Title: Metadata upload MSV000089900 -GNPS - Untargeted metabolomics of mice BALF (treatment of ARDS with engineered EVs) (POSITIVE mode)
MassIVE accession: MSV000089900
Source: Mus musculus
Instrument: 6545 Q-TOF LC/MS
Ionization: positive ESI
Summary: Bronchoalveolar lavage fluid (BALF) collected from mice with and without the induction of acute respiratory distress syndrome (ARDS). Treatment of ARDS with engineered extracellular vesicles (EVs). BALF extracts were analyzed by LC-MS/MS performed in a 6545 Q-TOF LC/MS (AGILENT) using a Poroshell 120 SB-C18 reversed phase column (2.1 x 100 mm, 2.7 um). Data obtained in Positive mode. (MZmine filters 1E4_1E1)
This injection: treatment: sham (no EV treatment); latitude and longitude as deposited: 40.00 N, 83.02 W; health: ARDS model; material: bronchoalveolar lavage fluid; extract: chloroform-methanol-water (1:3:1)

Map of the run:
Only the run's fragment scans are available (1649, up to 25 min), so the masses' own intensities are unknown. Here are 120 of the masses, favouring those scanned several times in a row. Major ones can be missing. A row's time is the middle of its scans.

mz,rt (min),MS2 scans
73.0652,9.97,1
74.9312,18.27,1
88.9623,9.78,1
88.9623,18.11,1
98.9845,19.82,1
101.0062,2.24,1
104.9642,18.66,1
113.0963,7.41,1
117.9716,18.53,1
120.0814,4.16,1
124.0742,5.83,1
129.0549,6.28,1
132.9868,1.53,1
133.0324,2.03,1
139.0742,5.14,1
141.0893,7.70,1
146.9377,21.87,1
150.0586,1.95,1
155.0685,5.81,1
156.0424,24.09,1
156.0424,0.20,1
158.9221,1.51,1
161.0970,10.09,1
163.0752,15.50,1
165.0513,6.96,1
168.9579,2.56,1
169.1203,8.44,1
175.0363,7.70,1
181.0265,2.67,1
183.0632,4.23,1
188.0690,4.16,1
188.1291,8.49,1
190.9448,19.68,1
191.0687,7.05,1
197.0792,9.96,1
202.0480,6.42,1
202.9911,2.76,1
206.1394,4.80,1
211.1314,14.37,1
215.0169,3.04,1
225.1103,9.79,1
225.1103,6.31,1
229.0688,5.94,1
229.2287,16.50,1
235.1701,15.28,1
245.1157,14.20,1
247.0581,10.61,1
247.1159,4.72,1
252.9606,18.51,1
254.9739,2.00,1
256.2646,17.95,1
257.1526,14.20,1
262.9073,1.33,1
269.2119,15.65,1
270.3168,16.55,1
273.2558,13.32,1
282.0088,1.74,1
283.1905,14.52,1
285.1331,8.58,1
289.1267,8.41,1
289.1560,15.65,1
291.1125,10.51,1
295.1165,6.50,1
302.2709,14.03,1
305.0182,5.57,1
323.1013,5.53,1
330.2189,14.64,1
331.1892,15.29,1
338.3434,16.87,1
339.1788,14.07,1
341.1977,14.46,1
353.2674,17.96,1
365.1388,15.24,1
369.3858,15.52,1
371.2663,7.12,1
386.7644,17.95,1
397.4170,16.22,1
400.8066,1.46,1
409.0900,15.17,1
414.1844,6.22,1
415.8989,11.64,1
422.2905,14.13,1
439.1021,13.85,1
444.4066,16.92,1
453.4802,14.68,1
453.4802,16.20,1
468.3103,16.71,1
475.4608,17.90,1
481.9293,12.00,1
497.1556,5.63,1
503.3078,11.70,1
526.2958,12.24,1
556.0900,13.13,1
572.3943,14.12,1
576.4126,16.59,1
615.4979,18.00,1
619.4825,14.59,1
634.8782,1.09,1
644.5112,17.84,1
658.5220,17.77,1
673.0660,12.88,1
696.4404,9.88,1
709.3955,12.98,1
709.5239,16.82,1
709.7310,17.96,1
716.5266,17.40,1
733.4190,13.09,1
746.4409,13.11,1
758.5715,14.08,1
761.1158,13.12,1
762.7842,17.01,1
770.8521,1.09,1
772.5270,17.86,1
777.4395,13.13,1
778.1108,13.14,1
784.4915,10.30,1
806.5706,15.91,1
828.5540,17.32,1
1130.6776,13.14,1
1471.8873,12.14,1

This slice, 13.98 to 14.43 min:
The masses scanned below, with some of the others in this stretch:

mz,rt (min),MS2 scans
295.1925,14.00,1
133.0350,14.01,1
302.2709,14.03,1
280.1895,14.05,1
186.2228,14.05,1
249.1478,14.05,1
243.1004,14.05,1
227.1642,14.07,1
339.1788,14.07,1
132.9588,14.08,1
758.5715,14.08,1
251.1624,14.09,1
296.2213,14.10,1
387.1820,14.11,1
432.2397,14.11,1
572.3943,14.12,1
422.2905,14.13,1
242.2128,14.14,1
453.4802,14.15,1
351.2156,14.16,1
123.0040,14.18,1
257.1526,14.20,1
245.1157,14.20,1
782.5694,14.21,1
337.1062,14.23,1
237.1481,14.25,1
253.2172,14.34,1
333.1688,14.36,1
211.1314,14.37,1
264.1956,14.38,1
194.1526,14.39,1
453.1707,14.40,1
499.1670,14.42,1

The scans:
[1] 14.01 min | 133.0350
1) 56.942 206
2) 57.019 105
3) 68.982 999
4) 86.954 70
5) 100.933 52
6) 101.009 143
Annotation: Likely magnesium adduct ion: MgC3H9O4+.

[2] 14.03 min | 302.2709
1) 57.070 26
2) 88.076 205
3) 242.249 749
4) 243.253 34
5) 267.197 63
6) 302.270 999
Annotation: Ion C17H36NO3+, likely [M+H]+ of C17H35NO3; structure open. A better scan would help confirm this.

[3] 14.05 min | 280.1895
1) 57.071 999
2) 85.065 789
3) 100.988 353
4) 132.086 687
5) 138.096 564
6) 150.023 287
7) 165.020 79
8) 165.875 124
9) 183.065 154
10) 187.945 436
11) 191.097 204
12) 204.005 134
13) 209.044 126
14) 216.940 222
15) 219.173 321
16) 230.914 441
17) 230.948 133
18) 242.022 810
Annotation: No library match. No formula scored well.

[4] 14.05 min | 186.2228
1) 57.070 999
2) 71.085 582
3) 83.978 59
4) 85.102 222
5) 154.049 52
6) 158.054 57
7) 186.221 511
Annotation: Composition C12H28N+; not identified further. Likely class: Organonitrogen compounds.

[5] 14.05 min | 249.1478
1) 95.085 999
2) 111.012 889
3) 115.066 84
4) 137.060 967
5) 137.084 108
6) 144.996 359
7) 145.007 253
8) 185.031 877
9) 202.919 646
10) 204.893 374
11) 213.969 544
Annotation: Best ion formula, uncertain: C13H22NaO3+. Another ion of the same compound would help confirm this.

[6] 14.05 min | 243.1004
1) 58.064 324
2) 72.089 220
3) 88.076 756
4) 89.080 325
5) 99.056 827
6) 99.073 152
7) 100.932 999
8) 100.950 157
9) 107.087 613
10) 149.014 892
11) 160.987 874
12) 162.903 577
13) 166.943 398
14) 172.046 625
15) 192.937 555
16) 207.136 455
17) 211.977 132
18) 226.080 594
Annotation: Best ion formula, uncertain: C13H16NaO3+. Another ion of the same compound would help confirm this. Some main peaks are unassigned, so the spectrum may be mixed.

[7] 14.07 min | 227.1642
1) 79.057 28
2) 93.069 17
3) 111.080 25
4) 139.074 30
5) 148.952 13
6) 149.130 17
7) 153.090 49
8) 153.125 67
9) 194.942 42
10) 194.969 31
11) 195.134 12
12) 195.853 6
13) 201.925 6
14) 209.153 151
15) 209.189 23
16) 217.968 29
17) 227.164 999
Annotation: Composition C13H23O3+; not identified further. A better scan would help confirm this.

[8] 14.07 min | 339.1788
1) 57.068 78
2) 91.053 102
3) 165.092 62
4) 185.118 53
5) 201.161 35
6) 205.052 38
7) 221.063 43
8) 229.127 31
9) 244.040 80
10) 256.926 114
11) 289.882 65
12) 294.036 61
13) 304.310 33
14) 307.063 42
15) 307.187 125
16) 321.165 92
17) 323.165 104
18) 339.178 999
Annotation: Assigned product ions: 185.118 C10H17O3+, 165.092 C10H13O2+. Best ion formula, uncertain: C16H28NaO6+.

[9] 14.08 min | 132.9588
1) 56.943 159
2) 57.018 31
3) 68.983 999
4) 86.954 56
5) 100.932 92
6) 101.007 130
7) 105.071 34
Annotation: Likely inorganic or metal-containing ion.

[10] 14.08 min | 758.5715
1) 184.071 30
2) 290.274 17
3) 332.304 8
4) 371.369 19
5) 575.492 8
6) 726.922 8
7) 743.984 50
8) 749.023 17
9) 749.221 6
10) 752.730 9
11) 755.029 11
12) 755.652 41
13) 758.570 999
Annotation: Composition C42H81NO8P+; not identified further.

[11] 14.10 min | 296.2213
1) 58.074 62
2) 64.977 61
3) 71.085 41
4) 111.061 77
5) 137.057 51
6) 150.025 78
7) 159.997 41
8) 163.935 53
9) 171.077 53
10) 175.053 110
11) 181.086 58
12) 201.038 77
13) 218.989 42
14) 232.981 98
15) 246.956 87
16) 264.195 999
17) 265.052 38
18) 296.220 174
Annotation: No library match. No formula scored well. Precursor loses CH4O to 264.195.

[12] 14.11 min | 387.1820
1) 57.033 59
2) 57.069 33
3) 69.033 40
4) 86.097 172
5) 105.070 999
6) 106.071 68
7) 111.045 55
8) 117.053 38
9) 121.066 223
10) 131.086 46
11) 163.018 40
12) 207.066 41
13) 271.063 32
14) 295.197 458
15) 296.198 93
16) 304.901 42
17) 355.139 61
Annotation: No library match. No formula scored well.

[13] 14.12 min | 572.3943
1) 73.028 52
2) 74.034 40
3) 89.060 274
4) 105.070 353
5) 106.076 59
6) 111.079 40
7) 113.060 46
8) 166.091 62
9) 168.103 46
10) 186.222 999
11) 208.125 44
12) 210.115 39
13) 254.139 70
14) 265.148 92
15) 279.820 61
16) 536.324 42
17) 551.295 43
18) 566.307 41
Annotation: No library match. No formula scored well.

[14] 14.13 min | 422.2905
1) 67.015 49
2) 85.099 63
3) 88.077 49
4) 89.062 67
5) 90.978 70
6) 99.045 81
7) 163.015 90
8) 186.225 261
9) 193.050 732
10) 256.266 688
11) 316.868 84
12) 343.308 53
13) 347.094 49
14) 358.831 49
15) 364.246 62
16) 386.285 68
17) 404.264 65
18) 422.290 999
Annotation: Best ion formula, uncertain: C24H40NO5+. A better scan would help confirm this.

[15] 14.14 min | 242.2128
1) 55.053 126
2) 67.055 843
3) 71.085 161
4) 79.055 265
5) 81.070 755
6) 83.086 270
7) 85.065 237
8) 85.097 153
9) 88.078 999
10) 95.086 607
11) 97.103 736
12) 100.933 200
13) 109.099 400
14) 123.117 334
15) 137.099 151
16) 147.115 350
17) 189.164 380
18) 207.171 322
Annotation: Fragments: 81.070 C6H9+, 67.055 C5H7+. Best ion formula, uncertain: C14H28NO2+.

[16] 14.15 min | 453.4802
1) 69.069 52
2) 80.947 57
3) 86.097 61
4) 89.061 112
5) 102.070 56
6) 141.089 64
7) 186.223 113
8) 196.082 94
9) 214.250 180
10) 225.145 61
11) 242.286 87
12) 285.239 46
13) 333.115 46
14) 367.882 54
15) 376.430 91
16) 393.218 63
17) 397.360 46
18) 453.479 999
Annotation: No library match. No formula scored well.

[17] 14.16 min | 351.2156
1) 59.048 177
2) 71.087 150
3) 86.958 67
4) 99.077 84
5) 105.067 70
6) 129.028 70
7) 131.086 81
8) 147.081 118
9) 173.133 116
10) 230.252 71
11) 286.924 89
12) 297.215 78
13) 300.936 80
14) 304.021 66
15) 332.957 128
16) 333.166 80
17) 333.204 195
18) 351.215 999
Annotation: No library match. No formula scored well. Precursor loses H2O to 333.204.

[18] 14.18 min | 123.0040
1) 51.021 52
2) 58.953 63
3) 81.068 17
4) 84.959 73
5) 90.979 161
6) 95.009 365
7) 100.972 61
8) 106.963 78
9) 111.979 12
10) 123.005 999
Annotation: Likely inorganic or metal-containing ion. A better scan would help confirm this.

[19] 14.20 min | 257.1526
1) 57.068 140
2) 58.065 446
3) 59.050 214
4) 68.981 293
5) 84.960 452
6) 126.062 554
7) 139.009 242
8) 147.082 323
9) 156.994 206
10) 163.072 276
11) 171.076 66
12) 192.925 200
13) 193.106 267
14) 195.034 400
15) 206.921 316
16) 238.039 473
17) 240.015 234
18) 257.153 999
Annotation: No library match. No formula scored well.

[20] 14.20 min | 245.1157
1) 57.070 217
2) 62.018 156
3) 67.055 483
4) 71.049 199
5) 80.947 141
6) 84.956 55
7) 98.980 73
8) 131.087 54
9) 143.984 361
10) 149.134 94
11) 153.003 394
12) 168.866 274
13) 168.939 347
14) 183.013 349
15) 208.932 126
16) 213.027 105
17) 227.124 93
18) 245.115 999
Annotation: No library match. No formula scored well.

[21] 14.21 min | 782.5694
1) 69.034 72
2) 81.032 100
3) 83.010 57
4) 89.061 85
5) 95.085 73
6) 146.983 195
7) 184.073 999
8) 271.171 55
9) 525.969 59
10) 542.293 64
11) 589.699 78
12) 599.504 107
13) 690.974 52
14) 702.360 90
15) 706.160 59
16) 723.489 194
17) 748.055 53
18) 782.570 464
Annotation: Best ion formula, uncertain: C42H82NNaO8P+.

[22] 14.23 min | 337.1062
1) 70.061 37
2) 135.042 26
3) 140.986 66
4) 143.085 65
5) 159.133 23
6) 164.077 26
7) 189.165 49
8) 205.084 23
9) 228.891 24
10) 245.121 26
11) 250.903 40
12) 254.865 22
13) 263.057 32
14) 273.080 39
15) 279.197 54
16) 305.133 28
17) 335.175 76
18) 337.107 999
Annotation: Best ion formula, uncertain: C18H18NaO5+. Another ion of the same compound would help confirm this.

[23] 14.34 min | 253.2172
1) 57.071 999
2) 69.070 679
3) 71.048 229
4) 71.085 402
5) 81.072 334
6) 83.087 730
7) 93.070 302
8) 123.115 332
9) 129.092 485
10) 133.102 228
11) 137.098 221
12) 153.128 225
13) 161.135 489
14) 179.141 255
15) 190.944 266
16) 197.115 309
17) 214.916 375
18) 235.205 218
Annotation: Composition C16H29O2+; not identified further. A better scan would help confirm this.

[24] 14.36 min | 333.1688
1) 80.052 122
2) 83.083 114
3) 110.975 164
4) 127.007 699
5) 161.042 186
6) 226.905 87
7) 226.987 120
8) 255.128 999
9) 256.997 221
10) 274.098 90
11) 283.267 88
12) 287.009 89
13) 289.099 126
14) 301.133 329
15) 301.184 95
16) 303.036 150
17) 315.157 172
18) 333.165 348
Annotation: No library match. No formula scored well. Precursor loses H2O to 315.157.

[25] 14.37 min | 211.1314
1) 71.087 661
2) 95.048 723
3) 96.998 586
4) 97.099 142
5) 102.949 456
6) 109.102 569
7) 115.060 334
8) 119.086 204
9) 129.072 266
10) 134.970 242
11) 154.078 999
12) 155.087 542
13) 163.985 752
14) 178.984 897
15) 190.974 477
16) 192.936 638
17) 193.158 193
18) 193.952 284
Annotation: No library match. No formula scored well.

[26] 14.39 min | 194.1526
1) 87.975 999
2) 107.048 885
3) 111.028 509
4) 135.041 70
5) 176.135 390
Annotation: Best ion formula, uncertain: C10H21NNaO+. Another ion of the same compound would help confirm this. Some main peaks are unassigned, so the spectrum may be mixed.

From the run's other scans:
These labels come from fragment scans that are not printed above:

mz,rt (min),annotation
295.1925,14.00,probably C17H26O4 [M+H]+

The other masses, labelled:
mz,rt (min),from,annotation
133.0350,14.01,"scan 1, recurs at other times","probably a magnesium adduct ion (perhaps background, or a peak's tail)"
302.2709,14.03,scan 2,probably C17H35NO3 [M+H]+
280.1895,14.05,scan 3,unlabelled
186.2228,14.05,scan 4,C12H28N+
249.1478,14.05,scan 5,tentatively C13H22NaO3+
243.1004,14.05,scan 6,tentatively C13H16NaO3+ (the spectrum may be mixed)
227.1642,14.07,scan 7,probably C13H23O3+
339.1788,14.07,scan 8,tentatively C16H28NaO6+
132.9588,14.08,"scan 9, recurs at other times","probably an inorganic or metal-containing ion (perhaps background, or a peak's tail)"
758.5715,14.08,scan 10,probably C42H81NO8P+
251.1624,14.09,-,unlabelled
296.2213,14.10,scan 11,unlabelled
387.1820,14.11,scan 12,unlabelled
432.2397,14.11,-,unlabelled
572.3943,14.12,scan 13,unlabelled
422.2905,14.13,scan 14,tentatively C24H40NO5+
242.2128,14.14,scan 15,tentatively C14H28NO2+
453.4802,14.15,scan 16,unlabelled
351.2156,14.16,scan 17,unlabelled
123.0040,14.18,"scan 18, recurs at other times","probably an inorganic or metal-containing ion (perhaps background, or a peak's tail)"
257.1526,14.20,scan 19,unlabelled
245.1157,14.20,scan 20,unlabelled
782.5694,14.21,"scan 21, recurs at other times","tentatively C42H82NNaO8P+ (perhaps background, or a peak's tail)"
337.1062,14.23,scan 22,tentatively C18H18NaO5+
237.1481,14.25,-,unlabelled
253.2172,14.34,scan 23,probably C16H29O2+
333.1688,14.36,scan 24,unlabelled
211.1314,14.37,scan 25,unlabelled
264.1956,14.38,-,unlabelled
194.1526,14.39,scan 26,tentatively C10H21NNaO+ (the spectrum may be mixed)
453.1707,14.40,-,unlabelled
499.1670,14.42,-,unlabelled